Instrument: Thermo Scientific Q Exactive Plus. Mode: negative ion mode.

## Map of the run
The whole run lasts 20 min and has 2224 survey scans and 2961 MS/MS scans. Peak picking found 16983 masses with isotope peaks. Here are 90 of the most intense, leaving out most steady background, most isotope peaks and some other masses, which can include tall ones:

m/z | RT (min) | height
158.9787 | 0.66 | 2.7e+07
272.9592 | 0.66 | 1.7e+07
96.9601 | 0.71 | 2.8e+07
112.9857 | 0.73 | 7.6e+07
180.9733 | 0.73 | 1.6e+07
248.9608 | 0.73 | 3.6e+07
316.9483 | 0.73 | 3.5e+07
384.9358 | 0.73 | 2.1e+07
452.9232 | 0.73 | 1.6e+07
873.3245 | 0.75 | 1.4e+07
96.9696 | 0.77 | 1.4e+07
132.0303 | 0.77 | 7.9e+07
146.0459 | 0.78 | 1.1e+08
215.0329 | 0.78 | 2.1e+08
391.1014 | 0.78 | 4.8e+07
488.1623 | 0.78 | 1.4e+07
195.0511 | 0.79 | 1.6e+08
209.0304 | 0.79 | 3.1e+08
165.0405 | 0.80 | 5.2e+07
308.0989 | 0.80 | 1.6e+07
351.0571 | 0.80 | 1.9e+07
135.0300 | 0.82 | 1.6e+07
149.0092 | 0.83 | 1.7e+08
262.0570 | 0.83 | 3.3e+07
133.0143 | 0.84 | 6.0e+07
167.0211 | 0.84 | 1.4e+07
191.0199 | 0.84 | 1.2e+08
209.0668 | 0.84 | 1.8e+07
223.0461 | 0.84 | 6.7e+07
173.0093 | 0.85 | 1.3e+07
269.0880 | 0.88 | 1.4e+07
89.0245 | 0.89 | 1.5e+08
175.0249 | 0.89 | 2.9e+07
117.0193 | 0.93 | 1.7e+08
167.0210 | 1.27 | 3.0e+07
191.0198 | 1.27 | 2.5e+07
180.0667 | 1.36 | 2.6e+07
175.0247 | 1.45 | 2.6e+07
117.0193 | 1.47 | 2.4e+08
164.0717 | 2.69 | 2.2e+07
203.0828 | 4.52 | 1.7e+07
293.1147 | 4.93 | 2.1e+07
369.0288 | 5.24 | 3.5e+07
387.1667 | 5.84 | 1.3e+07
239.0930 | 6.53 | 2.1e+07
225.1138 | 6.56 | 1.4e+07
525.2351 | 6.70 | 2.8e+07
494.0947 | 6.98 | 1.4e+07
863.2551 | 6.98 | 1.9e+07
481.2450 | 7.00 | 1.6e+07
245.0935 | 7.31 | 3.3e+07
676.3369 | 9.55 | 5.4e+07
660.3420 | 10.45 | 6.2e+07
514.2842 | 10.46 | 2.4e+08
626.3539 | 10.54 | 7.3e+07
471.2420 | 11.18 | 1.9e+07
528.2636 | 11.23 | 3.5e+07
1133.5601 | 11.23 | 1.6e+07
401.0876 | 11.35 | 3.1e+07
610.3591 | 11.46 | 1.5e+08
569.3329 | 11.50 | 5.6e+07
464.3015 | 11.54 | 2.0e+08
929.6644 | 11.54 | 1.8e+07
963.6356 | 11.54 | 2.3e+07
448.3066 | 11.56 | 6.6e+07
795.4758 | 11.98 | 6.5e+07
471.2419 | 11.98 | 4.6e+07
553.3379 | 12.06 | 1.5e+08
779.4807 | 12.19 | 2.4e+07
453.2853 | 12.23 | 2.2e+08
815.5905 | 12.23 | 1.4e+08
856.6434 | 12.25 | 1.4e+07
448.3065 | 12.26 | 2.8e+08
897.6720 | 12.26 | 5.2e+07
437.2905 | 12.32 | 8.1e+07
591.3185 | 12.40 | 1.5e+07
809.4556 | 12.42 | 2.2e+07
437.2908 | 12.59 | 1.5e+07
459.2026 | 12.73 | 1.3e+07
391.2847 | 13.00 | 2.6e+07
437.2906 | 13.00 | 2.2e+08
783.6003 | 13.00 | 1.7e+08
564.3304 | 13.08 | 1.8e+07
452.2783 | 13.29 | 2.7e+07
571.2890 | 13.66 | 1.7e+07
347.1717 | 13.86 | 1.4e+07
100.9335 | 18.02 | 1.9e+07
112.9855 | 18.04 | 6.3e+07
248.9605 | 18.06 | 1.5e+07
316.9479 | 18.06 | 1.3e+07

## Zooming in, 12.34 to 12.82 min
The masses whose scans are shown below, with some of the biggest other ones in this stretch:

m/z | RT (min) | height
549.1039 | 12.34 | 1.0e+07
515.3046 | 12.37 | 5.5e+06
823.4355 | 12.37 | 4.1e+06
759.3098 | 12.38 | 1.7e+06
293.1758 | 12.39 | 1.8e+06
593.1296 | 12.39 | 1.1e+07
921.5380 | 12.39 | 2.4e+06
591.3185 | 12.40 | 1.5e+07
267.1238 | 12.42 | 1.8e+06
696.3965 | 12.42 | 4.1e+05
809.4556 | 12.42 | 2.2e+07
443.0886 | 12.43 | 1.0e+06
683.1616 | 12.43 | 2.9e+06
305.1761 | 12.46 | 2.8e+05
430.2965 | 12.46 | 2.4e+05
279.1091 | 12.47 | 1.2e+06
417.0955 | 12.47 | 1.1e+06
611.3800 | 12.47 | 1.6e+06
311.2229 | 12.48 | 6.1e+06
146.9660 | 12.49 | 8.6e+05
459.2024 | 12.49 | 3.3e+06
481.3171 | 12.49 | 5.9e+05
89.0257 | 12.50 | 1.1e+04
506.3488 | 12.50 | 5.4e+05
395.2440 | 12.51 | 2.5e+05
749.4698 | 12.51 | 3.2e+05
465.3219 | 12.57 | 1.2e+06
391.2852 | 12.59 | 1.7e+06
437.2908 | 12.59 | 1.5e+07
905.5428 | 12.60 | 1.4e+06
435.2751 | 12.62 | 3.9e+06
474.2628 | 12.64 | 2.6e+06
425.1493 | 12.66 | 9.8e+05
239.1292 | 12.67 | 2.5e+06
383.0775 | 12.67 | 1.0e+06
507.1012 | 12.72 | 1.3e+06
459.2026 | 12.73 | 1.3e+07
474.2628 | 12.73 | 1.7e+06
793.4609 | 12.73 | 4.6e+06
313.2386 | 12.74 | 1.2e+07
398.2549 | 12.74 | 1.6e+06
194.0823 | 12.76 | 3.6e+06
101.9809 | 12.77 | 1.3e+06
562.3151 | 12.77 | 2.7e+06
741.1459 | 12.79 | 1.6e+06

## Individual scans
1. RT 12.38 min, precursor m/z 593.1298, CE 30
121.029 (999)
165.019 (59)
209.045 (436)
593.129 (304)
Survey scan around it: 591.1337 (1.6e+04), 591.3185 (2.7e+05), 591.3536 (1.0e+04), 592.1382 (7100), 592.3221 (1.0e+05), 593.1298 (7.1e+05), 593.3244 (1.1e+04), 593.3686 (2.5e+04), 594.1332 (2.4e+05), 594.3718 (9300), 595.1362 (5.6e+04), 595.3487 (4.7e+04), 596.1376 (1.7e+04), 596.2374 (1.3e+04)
C30H25O13-; most likely C30H26O13 as [M-H]-. No structure assigned.
Ranked candidates for C30H26O13 [M-H]-: O=C(O)c1ccc(C(=O)OCCOC(=O)c2ccc(C(=O)OCCOC(=O)c3ccc(C(=O)OCCO)cc3)cc2)cc1: 29%; none of these: 71%
Fragment ions: m/z 121.029 C7H5O2-; m/z 165.019 C8H5O4-; m/z 209.045 C10H9O5-; m/z 593.129 precursor

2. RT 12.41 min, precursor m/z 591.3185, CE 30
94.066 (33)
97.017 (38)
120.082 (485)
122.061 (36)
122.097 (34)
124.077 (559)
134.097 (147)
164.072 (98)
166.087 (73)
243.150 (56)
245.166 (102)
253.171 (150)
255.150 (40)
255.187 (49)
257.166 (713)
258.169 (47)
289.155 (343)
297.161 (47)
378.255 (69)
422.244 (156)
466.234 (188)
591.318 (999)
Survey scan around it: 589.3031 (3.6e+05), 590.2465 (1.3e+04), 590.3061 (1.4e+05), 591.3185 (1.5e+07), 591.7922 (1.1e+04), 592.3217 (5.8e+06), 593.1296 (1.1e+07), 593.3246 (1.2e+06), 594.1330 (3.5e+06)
C33H43N4O6-; most likely C33H44N4O6 as [M-H]-. No structure assigned. Class: Tetrapyrroles and derivatives.
Ranked candidates for C33H44N4O6 [M-H]-: Urobilinogen, CCC1=C(C)C(Cc2[nH]c(Cc3[nH]c(CC4NC(=O)C(C)=C4CC)c(C)c3CCC(=O)O)c(CCC(=O)O)c2C)NC1=O: 43%; CCC1=C(C)C(Cc2[nH]c(Cc3[nH]c(CC4NC(=O)C(CC)=C4C)c(C)c3CCC(=O)O)c(CCC(=O)O)c2C)NC1=O: 6%; none of these: 51%
Fragment ions: m/z 94.066 C6H8N-; m/z 120.082 C8H10N-; m/z 122.061 C7H8NO-; m/z 122.097 C8H12N-; m/z 124.077 C7H10NO-; m/z 134.097 C9H12N-; m/z 164.072 C9H10NO2-; m/z 166.087 C9H12NO2-; m/z 243.150 C15H19N2O-; m/z 245.166 C15H21N2O-; m/z 253.171 C17H21N2-; m/z 255.150 C16H19N2O-; m/z 255.187 C17H23N2-; m/z 257.166 C16H21N2O-; m/z 289.155 C16H21N2O3-; m/z 297.161 C18H21N2O2-; m/z 378.255 C24H32N3O-; m/z 422.244 C25H32N3O3-; m/z 466.234 C26H32N3O5-; m/z 591.318 precursor

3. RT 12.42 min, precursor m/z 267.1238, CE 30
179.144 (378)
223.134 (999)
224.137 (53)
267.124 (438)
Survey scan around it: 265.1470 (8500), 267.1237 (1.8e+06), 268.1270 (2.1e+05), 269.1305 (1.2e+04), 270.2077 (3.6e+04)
C14H19O5-; most likely C14H20O5 as [M-H]-. No structure assigned.
Ranked candidates for C14H20O5 [M-H]-: CCCCCc1oc(CCC(=O)O)c(C(=O)O)c1C: 45%; 2-(2-carboxyethyl)-4,5-dipropylfuran-3-carboxylic acid, CCCc1oc(CCC(=O)O)c(C(=O)O)c1CCC: 4%; none of these: 51%
Fragment ions: m/z 179.144 C12H19O- (loss of C2O4); m/z 223.134 C13H19O3- (loss of CO2); m/z 267.124 precursor

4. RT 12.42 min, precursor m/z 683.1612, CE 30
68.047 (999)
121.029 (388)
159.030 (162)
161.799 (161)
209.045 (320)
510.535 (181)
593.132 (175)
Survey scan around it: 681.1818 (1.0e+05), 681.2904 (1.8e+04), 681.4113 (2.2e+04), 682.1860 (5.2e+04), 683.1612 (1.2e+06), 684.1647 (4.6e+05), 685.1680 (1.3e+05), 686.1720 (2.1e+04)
Best ion formula, uncertain: C33H31O16-. A better scan would help confirm this.

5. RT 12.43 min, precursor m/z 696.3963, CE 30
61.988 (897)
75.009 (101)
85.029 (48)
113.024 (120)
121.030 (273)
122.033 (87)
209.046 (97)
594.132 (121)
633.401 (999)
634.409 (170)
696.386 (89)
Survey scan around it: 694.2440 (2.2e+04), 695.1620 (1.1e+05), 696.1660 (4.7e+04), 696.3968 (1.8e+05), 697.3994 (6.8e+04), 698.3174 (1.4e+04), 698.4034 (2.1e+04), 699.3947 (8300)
Formula candidates: C36H58NO12- 0.82. Under C36H58NO12-: assigned ions: 209.046 C10H9O5-, 121.030 C7H5O2-, 113.024 C5H5O3-, 85.029 C4H5O2-, 75.009 C2H3O3-.

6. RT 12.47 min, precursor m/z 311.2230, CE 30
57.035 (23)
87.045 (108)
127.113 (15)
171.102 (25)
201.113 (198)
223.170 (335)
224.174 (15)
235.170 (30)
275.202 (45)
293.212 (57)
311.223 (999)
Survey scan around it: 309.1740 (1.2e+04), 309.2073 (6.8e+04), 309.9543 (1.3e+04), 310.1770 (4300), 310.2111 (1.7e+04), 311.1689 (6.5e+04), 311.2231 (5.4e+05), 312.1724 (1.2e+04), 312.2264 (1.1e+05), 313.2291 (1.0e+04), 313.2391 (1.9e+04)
The ion is C18H31O4-.
Fragment ions: m/z 57.035 C3H5O-; m/z 87.045 C4H7O2-; m/z 127.113 C8H15O-; m/z 171.102 C9H15O3-; m/z 201.113 C10H17O4-; m/z 223.170 C14H23O2- (loss of C4H8O2); m/z 235.170 C15H23O2- (loss of C3H8O2); m/z 275.202 C18H27O2- (loss of 2 H2O); m/z 293.212 C18H29O3- (loss of H2O); m/z 311.223 precursor

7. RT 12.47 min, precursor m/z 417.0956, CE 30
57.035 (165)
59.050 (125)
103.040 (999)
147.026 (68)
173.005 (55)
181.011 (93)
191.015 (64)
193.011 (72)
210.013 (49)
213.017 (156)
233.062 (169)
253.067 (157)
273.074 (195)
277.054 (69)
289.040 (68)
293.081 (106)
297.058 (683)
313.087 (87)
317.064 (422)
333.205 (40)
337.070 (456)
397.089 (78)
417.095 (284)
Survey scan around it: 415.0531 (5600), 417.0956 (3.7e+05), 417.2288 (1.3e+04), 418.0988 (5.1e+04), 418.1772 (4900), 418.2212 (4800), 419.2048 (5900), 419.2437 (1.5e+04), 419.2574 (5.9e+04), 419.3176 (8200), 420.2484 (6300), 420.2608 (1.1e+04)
Low-mass fragments fit 103.040 C4H7O3-, 59.050 C3H7O-, 57.035 C3H5O-.

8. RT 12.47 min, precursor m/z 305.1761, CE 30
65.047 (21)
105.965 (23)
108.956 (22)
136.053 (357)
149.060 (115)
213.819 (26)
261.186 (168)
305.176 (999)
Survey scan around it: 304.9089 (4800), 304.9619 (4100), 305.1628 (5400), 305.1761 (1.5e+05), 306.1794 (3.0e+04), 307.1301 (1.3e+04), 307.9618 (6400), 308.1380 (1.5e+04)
Tentatively 5'-Carboxy-gamma-chromanol, Cc1c(O)cc2c(c1C)OC(C)(CCCC(C)C(=O)O)CC2 (C18H26O4, [M-H]-).
Ranked candidates for C18H26O4 [M-H]-: 5'-Carboxy-gamma-chromanol, Cc1c(O)cc2c(c1C)OC(C)(CCCC(C)C(=O)O)CC2: 66%; none of these: 34%
Fragment ions: m/z 136.053 C8H8O2-•; m/z 149.060 C9H9O2-; m/z 261.186 C17H25O2- (loss of CO2); m/z 305.176 precursor

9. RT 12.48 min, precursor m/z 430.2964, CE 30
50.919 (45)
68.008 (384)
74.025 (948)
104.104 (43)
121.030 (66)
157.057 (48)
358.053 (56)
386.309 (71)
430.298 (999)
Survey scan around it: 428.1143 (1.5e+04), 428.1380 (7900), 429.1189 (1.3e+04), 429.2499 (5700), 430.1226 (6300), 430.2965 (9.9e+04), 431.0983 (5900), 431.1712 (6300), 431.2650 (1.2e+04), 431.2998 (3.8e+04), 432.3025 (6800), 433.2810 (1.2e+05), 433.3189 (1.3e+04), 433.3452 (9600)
C26H40NO4-; most likely C26H41NO4 as [M-H]-. No structure assigned.
Ranked candidates for C26H41NO4 [M-H]-: CC(CCC(=O)NCC(=O)O)C1CCC2C3CC=C4CC(O)CCC4(C)C3CCC12C: 39%; CC(CCC(=O)NCC(=O)O)C1CCC2C3CCC4CC(=O)CCC4(C)C3CCC12C (in silico): 4%; none of these: 57%
Fragment ions: m/z 74.025 C2H4NO2-; m/z 121.030 C7H5O2-; m/z 430.298 precursor

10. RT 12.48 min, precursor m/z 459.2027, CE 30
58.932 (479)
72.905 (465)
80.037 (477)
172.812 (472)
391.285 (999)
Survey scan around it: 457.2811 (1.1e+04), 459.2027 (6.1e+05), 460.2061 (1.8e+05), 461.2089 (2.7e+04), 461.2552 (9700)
Best ion formula, uncertain: C25H31O8-. Much of the strong signal is not assigned to this ion.

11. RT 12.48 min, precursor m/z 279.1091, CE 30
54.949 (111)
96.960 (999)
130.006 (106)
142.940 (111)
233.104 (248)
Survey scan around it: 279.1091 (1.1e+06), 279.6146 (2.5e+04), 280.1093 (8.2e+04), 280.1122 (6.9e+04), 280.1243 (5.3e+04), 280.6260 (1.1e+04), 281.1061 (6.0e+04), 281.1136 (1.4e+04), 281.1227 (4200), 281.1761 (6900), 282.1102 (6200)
The ion is C11H19O8-. A better scan would help confirm this. Much of the strong signal is not assigned to this ion.

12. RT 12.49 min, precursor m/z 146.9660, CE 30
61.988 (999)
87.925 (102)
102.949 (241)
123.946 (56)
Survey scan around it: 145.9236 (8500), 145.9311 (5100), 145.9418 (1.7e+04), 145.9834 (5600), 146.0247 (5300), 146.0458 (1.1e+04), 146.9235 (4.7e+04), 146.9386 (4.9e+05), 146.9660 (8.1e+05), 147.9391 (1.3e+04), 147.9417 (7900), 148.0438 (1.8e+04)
Reads as inorganic or metal-containing ion. A better scan would help confirm this.

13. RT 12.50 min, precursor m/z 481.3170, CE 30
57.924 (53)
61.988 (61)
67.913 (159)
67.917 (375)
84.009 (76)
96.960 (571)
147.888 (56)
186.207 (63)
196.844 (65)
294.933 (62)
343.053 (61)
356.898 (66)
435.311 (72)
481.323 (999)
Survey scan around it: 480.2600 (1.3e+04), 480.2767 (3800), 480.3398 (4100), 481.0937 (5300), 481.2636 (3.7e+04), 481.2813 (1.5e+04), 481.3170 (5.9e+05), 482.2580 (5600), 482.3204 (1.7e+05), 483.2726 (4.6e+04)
Neutral losses: CH2O2 to 435.311. Low-mass fragments fit 84.009 C3H2NO2-.

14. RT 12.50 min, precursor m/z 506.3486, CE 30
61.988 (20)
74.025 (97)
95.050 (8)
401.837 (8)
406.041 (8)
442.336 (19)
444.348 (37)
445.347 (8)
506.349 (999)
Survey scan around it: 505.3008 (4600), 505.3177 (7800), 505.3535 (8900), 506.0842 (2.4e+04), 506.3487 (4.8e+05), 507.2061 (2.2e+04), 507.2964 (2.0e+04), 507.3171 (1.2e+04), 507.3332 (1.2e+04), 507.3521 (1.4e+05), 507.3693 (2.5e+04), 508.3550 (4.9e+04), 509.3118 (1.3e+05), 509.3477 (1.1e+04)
Best ion formula, uncertain: C29H48NO6-.
Fragment ions: m/z 74.025 C2H4NO2-; m/z 95.050 C6H7O-; m/z 444.348 C28H46NO3- (loss of CH2O3); m/z 506.349 precursor

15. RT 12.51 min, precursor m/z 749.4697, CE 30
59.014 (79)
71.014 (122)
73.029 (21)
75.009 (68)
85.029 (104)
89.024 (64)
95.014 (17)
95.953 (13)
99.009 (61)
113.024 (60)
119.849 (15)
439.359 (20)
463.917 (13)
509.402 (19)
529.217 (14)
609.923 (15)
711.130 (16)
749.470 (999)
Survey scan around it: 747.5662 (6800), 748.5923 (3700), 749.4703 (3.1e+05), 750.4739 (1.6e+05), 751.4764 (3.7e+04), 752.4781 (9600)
Formula candidates: C42H71O7P2- 0.76; C51H61N2O3- 0.10. The first would be C42H72O7P2 as [M-H]-. Under C42H71O7P2-: peaks explained: 509.402 C34H53O3-, 439.359 C30H47O2-, 113.024 C5H5O3-, 99.009 C4H3O3-, 95.014 C5H3O2-, 89.024 C3H5O3-, 85.029 C4H5O2-, 75.009 C2H3O3-, 73.029 C3H5O2-, 71.014 C3H3O2-, 59.014 C2H3O2-.

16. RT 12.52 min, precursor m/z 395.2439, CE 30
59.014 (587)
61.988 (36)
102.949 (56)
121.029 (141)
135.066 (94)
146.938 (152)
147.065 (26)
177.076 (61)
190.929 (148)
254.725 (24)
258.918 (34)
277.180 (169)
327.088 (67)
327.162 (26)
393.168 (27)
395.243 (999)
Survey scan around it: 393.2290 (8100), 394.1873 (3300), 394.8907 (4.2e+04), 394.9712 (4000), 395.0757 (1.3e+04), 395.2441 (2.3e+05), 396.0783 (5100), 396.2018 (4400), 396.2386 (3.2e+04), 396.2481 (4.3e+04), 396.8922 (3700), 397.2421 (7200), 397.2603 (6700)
The ion is C22H35O6-.
Ranked candidates for C22H36O6 [M-H]-: CC(C)(C)c1cc(CCC(=O)OCC(CO)(CO)CO)cc(C(C)(C)C)c1O: 39%; none of these: 61%
Fragment ions: m/z 59.014 C2H3O2-; m/z 121.029 C7H5O2-; m/z 135.066 C5H11O4-; m/z 147.065 C6H11O4-; m/z 177.076 C7H13O5-; m/z 277.180 C17H25O3-; m/z 395.243 precursor

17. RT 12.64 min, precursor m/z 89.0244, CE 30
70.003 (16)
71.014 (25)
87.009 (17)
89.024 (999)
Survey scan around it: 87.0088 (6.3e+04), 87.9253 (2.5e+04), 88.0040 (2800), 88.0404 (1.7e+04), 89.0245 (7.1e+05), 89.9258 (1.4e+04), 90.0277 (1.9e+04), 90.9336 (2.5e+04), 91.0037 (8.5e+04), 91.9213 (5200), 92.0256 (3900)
C3H5O3-; most likely C3H6O3 as [M-H]-. No structure assigned.

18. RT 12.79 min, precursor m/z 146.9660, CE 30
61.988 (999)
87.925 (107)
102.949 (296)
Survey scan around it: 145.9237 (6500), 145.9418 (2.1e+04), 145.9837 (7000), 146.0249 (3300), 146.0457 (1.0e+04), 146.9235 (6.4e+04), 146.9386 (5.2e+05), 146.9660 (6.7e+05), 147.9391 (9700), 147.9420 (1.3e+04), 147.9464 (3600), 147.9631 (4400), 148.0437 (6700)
Reads as inorganic or metal-containing ion. A better scan would help confirm this.

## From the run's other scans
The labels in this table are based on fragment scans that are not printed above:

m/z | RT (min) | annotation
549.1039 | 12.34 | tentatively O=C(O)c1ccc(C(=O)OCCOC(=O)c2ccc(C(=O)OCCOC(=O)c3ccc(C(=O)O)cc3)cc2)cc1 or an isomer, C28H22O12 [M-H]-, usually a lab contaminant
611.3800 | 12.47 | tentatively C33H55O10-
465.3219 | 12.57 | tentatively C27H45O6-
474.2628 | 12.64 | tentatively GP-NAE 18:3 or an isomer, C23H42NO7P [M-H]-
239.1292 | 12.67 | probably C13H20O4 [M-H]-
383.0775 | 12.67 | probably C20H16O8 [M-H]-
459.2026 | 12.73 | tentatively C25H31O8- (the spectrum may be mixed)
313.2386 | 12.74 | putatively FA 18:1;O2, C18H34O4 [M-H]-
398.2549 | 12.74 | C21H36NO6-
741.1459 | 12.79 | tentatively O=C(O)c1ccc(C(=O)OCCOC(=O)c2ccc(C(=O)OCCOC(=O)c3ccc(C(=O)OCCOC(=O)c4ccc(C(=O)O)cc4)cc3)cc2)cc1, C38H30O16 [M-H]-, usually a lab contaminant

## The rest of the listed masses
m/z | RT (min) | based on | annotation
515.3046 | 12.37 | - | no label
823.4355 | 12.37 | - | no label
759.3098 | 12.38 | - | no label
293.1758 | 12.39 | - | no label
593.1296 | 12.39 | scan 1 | probably C30H26O13 [M-H]-
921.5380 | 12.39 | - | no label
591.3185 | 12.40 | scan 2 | probably C33H44N4O6 [M-H]-
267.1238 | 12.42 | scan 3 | probably C14H20O5 [M-H]-
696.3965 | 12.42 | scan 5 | no label
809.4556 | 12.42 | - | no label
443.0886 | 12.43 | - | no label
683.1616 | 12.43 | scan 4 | tentatively C33H31O16-
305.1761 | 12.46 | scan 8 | tentatively 5'-Carboxy-gamma-chromanol, C18H26O4 [M-H]-
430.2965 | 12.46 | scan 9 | probably C26H41NO4 [M-H]-
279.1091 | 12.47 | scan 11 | probably C11H19O8- (the spectrum may be mixed)
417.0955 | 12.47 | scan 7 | no label
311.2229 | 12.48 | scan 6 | C18H31O4-
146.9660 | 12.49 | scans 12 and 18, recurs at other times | probably an inorganic or metal-containing ion (perhaps background, or a peak's tail)
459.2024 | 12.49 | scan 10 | tentatively C25H31O8- (the spectrum may be mixed)
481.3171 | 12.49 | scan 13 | no label
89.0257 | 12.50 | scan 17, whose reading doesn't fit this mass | no label
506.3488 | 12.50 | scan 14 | tentatively C29H48NO6-
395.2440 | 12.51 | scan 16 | C22H35O6-
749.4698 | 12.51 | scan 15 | no label
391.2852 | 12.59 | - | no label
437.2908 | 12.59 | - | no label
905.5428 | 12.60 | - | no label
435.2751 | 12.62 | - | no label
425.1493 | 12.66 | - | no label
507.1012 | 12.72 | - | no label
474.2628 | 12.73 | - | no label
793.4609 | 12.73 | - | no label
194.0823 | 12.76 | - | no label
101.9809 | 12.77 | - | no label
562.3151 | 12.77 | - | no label